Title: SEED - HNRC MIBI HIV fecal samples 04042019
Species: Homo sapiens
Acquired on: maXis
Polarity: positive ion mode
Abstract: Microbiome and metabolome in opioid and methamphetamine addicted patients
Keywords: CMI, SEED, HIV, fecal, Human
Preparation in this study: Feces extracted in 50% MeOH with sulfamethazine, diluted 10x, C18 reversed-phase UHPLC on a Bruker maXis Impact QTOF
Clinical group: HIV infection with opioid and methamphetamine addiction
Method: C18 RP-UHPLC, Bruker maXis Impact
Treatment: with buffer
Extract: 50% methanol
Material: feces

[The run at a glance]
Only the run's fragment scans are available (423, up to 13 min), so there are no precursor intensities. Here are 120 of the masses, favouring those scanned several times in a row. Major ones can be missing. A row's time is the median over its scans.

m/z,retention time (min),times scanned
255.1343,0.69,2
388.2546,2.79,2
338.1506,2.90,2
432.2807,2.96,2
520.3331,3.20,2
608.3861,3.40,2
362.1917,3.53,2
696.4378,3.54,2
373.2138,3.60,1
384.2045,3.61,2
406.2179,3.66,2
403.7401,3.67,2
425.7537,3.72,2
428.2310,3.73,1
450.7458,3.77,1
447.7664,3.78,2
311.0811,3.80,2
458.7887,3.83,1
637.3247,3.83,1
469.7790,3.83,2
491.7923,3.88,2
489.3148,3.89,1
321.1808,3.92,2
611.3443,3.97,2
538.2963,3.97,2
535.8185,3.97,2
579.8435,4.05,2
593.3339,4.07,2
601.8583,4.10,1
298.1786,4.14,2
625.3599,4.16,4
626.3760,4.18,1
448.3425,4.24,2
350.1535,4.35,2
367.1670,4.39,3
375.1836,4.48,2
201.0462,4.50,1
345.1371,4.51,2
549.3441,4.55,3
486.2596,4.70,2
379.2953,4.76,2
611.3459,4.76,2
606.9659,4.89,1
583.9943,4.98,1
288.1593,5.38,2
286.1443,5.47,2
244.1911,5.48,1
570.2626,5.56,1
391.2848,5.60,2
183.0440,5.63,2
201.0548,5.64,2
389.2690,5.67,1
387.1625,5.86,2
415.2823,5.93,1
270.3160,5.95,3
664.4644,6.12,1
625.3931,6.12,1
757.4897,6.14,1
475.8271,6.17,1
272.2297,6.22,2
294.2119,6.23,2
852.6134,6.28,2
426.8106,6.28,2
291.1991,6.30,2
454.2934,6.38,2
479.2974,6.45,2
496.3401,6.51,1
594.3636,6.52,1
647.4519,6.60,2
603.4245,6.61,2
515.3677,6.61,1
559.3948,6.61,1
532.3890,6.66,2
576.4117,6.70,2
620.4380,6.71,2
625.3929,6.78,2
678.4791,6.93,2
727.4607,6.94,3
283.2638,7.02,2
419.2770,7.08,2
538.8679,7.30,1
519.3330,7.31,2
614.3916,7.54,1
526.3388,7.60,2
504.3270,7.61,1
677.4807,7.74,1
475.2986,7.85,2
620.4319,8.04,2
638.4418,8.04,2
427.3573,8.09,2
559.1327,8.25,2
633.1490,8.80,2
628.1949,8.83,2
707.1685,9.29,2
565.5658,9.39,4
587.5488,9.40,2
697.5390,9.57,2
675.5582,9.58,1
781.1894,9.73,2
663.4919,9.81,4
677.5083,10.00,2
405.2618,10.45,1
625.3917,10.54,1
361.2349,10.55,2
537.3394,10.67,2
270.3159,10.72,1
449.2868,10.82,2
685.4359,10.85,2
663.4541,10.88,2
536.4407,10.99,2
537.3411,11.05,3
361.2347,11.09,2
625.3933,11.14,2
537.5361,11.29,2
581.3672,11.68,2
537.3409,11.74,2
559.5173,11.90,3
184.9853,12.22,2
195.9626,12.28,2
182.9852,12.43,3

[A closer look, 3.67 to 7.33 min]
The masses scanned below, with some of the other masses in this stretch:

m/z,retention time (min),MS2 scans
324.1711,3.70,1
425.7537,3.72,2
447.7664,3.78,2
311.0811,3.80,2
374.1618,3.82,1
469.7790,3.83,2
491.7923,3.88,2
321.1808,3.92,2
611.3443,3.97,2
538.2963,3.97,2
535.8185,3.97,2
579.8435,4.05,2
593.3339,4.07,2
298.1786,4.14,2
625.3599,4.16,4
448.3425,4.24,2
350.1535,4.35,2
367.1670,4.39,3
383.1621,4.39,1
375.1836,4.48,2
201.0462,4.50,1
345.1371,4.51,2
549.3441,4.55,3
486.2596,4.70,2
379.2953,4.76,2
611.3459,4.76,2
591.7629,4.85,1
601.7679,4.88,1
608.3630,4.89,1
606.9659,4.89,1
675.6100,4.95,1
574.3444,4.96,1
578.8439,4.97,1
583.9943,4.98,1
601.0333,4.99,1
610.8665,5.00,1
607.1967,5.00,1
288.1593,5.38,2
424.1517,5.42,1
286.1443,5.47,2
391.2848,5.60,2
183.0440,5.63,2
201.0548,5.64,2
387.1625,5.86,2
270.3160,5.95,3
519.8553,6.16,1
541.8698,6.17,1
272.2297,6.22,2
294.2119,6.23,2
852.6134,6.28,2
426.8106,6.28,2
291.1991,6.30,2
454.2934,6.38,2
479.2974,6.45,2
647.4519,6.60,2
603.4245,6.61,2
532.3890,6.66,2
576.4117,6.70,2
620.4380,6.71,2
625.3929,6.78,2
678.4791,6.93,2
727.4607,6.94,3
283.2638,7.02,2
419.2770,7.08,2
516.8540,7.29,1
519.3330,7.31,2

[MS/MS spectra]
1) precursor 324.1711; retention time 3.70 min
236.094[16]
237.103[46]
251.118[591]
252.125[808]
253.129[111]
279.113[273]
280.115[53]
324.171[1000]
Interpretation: Neutral losses: C2H7N to 279.113. Peaks explained: 279.113 C17H15N2O2+, 251.118 C16H15N2O+. [M+H]+ of C19H21N3O2; a weak lead is COc1ccc(-c2nc3ccc(C)cn3c2CC(=O)N(C)C)cc1 or something close to it. (p = 0.52). Likely class: Azoles.
Candidates for C19H21N3O2 [M+H]+, with the chance of each:
  COc1ccc(-c2nc3ccc(C)cn3c2CC(=O)N(C)C)cc1, p=0.13
  Cc1ccc(-c2[nH]c3cc(=O)c(C)cn3c2CC(=O)N(C)C)cc1, p=0.06
  Cc1ccc(-c2nc3c(O)cc(C)cn3c2CC(=O)N(C)C)cc1, p=0.05
  not listed, p=0.76

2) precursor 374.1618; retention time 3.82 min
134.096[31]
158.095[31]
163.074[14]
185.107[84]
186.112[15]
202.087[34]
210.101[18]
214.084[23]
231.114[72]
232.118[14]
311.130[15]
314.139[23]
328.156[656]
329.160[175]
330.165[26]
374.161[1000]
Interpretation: Neutral losses: CH2O2 to 328.156. Assigned product ions: 328.156 C20H18N5+, 185.107 C12H13N2+, 134.096 C9H12N+. [M+H]+ of C21H19N5O2, probably Cc1cc(CC(=O)O)cc(C)c1Nc1ccnc(Nc2ccc(C#N)cc2)n1. (p = 0.77).
Candidates for C21H19N5O2 [M+H]+, with the chance of each:
  Cc1cc(CC(=O)O)cc(C)c1Nc1ccnc(Nc2ccc(C#N)cc2)n1, p=0.77
  not listed, p=0.23

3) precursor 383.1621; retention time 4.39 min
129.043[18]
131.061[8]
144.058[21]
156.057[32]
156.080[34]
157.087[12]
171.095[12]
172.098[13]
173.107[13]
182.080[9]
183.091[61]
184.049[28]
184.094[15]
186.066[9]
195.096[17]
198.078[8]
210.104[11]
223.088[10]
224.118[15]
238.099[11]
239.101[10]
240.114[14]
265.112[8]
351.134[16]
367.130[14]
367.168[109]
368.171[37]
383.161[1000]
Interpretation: Composition C22H19N6O+; not identified further. This scan alone may not settle the call.

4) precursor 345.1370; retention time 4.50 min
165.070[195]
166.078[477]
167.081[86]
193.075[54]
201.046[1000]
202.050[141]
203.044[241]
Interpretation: Fragment formulas: 201.046 C13H10Cl+, 193.075 C13H9N2+, 165.070 C13H9+. [M+H]+ of C19H21ClN2O2, probably De(carboxymethoxy) cetirizine acetic acid, O=C(O)CN1CCN(C(c2ccccc2)c2ccc(Cl)cc2)CC1. (p = 0.78).
Candidates for C19H21ClN2O2 [M+H]+, with the chance of each:
  De(carboxymethoxy) cetirizine acetic acid, O=C(O)CN1CCN(C(c2ccccc2)c2ccc(Cl)cc2)CC1, p=0.78
  not listed, p=0.22

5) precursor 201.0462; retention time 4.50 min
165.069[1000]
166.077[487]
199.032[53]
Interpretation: Neutral losses: HCl to 165.069. Composition C13H10Cl+; not identified further. This scan alone may not settle the call. (p = 0.96).
Candidates for C13H11ClO [M+H-H2O]+, with the chance of each:
  4-Chlorobenzhydrol, OC(c1ccccc1)c1ccc(Cl)cc1, p=0.37
  (2-chlorophenyl)(phenyl)methanol, OC(c1ccccc1)c1ccccc1Cl, p=0.20
  not listed, p=0.43

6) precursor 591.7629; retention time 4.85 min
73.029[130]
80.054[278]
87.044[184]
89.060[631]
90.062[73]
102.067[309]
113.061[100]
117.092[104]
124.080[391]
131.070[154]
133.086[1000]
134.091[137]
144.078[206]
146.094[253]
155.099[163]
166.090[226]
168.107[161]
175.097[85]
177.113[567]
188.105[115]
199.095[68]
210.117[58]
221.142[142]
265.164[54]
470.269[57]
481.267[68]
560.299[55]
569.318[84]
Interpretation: By mass alone: 131.070 C6H11O3+, 89.060 C4H9O2+, 87.044 C4H7O2+. Commonly read as 89.060 (polyethylene glycol unit), though other structures fit.

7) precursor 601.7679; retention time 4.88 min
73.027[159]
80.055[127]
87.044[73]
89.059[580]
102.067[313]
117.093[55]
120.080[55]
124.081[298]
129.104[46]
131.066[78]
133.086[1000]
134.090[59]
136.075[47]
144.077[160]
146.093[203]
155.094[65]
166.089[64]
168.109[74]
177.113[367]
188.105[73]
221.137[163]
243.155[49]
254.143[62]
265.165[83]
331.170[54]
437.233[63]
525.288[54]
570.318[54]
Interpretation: By mass alone: 89.059 C4H9O2+, 87.044 C4H7O2+. Commonly read as 89.059 (polyethylene glycol unit), though other structures fit.

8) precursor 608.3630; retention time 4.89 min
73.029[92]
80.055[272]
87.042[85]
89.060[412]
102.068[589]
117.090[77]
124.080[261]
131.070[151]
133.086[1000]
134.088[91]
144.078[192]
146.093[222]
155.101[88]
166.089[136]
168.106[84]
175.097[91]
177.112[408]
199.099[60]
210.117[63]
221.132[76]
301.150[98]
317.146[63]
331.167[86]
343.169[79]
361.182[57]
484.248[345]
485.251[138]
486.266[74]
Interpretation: By mass alone: 146.093 C5H12N3O2+, 131.070 C6H11O3+, 117.090 C6H13O2+, 89.060 C4H9O2+. Commonly read as 89.060 (polyethylene glycol unit), though other structures fit.

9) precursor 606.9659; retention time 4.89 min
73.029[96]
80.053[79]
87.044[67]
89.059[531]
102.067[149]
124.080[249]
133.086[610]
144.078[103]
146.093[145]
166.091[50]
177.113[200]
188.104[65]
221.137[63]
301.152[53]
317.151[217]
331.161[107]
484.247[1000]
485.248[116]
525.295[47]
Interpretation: By mass alone: 89.059 C4H9O2+, 87.044 C4H7O2+. Commonly read as 89.059 (polyethylene glycol unit), though other structures fit.

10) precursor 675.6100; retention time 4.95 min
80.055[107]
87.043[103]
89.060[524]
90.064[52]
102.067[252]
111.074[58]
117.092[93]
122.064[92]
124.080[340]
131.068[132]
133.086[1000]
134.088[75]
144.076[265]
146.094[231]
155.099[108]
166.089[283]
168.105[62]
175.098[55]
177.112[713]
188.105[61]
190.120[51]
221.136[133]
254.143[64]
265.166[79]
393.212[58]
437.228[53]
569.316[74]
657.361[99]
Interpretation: By mass alone: 144.076 C5H10N3O2+.

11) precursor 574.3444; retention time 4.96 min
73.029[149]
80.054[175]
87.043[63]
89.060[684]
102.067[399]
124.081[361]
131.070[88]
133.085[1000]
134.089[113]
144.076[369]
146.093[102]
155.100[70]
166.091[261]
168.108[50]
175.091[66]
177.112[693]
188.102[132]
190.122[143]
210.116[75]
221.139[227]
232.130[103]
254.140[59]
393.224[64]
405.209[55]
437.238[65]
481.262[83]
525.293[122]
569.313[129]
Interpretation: By mass alone: 144.076 C5H10N3O2+, 131.070 C6H11O3+, 89.060 C4H9O2+, 73.029 C3H5O2+. Commonly read as 89.060 (polyethylene glycol unit), though other structures fit.

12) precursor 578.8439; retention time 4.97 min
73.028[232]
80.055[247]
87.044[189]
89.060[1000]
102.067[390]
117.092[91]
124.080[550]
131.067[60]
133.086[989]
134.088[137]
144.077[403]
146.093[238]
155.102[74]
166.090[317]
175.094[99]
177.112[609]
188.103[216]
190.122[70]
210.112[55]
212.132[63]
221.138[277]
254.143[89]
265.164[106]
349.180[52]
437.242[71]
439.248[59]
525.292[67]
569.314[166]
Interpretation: By mass alone: 144.077 C5H10N3O2+, 89.060 C4H9O2+, 87.044 C4H7O2+, 73.028 C3H5O2+. Commonly read as 89.060 (polyethylene glycol unit), though other structures fit.

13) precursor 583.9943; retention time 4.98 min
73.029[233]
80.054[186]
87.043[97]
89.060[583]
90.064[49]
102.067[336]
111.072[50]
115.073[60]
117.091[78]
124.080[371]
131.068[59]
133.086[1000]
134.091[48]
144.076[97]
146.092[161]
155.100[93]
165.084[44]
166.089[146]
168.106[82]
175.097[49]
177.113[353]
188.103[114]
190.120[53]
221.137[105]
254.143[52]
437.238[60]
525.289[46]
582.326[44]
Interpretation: By mass alone: 146.092 C5H12N3O2+, 117.091 C6H13O2+, 89.060 C4H9O2+, 73.029 C3H5O2+. Commonly read as 89.060 (polyethylene glycol unit), though other structures fit.

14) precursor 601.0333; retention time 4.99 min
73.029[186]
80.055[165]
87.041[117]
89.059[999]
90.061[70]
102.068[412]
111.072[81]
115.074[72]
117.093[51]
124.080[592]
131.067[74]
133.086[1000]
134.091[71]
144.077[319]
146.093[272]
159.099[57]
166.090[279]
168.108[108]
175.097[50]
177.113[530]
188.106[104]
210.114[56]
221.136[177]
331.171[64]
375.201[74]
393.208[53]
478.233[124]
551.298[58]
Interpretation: By mass alone: 144.077 C5H10N3O2+, 89.059 C4H9O2+. Commonly read as 89.059 (polyethylene glycol unit), though other structures fit.

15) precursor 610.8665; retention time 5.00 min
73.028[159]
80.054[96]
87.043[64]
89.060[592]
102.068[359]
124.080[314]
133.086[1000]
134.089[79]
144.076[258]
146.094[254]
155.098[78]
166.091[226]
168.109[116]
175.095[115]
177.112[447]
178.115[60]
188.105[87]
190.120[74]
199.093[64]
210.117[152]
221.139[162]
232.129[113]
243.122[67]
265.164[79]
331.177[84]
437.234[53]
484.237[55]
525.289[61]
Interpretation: By mass alone: 144.076 C5H10N3O2+, 89.060 C4H9O2+. Commonly read as 89.060 (polyethylene glycol unit), though other structures fit.

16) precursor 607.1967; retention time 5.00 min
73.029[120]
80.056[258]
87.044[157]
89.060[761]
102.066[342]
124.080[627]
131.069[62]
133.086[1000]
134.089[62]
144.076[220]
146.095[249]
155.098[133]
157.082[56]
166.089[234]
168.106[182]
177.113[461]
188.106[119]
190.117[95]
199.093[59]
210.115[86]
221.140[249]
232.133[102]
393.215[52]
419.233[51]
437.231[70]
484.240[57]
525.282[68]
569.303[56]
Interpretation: By mass alone: 102.066 C3H8N3O+, 89.060 C4H9O2+, 87.044 C4H7O2+, 73.029 C3H5O2+. Commonly read as 89.060 (polyethylene glycol unit), though other structures fit.

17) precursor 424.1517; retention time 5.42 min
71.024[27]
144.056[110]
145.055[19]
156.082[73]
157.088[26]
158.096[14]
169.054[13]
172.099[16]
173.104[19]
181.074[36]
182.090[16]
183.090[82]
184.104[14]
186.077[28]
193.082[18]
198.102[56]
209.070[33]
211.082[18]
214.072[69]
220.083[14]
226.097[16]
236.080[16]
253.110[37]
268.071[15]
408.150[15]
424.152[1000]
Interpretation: By mass alone: 158.096 C11H12N+, 144.056 C8H6N3+, 71.024 C2H3N2O+.

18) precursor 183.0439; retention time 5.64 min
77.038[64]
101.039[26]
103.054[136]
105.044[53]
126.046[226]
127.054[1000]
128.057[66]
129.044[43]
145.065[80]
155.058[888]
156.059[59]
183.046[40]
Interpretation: Reads as calcium adduct ion (CaC6H11N2O2+). (p = 0.54)

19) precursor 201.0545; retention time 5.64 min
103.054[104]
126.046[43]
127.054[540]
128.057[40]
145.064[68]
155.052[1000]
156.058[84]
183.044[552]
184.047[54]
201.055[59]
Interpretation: Neutral losses: H2O to 183.044, C2H2O3 to 127.054. Ion C12H9O3+, likely [M+H]+ of C12H8O3; structure open. (p = 0.82)

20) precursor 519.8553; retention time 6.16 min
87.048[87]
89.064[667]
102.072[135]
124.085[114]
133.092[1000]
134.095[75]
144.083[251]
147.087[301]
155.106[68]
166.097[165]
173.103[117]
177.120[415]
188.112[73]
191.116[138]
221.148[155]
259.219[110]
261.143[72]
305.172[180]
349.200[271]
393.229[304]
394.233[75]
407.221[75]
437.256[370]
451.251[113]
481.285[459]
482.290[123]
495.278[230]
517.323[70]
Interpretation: By mass alone: 173.103 C6H13N4O2+, 166.097 C8H12N3O+, 155.106 C9H15O2+.

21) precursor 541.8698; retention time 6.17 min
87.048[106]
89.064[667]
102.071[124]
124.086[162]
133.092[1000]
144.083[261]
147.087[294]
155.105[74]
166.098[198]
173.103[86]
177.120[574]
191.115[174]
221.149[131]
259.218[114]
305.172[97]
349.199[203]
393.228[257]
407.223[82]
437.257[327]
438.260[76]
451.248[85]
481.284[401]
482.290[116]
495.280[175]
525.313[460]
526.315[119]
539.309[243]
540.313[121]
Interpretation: By mass alone: 173.103 C6H13N4O2+, 166.098 C8H12N3O+, 124.086 C6H10N3+.

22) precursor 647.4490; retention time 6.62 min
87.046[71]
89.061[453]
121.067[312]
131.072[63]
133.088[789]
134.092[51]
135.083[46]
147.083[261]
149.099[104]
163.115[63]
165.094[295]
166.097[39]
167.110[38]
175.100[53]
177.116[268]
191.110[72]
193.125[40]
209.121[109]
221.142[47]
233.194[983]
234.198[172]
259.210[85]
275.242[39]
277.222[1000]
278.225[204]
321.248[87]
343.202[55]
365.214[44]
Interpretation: Ion formula probably C33H63N2O10+. This ion alone may not settle the call. Some main peaks are unassigned, so the spectrum may be mixed.

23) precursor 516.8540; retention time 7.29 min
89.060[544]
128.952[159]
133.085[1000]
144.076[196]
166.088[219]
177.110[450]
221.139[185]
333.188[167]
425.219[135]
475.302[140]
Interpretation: By mass alone: 144.076 C5H10N3O2+, 89.060 C4H9O2+. Commonly read as 89.060 (polyethylene glycol unit), though other structures fit.

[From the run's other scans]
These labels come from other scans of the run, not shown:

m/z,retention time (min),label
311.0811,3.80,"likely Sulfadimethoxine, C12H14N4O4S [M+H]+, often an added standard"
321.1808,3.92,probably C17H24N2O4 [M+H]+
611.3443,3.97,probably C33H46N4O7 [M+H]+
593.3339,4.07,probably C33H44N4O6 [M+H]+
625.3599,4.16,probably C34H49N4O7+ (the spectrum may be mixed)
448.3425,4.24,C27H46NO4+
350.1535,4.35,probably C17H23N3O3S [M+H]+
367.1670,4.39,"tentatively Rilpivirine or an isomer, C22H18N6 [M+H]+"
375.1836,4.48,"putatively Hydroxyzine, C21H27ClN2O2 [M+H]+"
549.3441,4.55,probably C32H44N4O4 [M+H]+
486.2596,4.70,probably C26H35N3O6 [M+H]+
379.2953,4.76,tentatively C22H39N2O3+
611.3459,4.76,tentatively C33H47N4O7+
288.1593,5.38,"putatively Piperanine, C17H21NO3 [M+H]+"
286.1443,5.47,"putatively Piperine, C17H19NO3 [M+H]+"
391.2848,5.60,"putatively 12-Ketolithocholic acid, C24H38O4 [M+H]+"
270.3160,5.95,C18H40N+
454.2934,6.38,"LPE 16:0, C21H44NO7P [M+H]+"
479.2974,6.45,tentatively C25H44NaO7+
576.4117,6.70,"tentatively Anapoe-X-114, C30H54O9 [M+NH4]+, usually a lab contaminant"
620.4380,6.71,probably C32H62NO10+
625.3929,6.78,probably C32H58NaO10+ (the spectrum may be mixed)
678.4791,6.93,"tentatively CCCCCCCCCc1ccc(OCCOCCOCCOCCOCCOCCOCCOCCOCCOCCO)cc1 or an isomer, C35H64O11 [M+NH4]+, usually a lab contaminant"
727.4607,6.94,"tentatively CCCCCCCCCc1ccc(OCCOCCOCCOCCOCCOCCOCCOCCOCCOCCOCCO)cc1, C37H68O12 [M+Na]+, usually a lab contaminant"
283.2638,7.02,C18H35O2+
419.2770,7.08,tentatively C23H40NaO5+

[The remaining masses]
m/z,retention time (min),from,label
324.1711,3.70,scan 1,"tentatively COc1ccc(-c2nc3ccc(C)cn3c2CC(=O)N(C)C)cc1 or an isomer, C19H21N3O2 [M+H]+"
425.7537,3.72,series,"likely an ethoxylated polymer, in a series with steps of C2H4O"
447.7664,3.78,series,"likely an ethoxylated polymer, in a series with steps of C2H4O"
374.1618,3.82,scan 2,"likely Cc1cc(CC(=O)O)cc(C)c1Nc1ccnc(Nc2ccc(C#N)cc2)n1, C21H19N5O2 [M+H]+"
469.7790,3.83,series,"likely an ethoxylated polymer, in a series with steps of C2H4O"
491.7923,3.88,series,"likely an ethoxylated polymer, in a series with steps of C2H4O"
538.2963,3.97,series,"likely an ethoxylated polymer, in a series with steps of C2H4O"
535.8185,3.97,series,"likely an ethoxylated polymer, in a series with steps of C2H4O"
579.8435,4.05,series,"likely an ethoxylated polymer, in a series with steps of C2H4O"
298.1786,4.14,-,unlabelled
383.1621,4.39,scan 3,probably C22H19N6O+
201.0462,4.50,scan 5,probably C13H10Cl+
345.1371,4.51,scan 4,"likely De(carboxymethoxy) cetirizine acetic acid, C19H21ClN2O2 [M+H]+"
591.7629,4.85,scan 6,unlabelled
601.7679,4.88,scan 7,unlabelled
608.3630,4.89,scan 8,unlabelled
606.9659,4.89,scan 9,unlabelled
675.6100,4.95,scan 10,unlabelled
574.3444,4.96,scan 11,unlabelled
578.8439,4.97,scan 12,unlabelled
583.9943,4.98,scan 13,unlabelled
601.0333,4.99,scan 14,unlabelled
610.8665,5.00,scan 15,unlabelled
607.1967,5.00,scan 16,unlabelled
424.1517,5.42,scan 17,unlabelled
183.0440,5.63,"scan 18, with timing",probably [M+H-H2O]+ of the molecule that gives 201.0548 (C12H8O3)
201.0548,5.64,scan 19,probably C12H8O3 [M+H]+
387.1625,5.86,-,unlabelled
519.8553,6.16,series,"likely an ethoxylated polymer, in a series with steps of C2H4O"
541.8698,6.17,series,"likely an ethoxylated polymer, in a series with steps of C2H4O"
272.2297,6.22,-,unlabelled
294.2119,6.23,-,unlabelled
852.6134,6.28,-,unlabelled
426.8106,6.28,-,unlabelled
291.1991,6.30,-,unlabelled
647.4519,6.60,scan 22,tentatively C33H63N2O10+ (the spectrum may be mixed)
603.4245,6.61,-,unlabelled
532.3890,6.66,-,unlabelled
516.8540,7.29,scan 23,unlabelled
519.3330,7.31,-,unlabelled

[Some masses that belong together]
- At 5.64 min, 2 masses probably come from one molecule, C12H8O3: 201.0548 [M+H]+ and 183.0440 [M+H-H2O]+.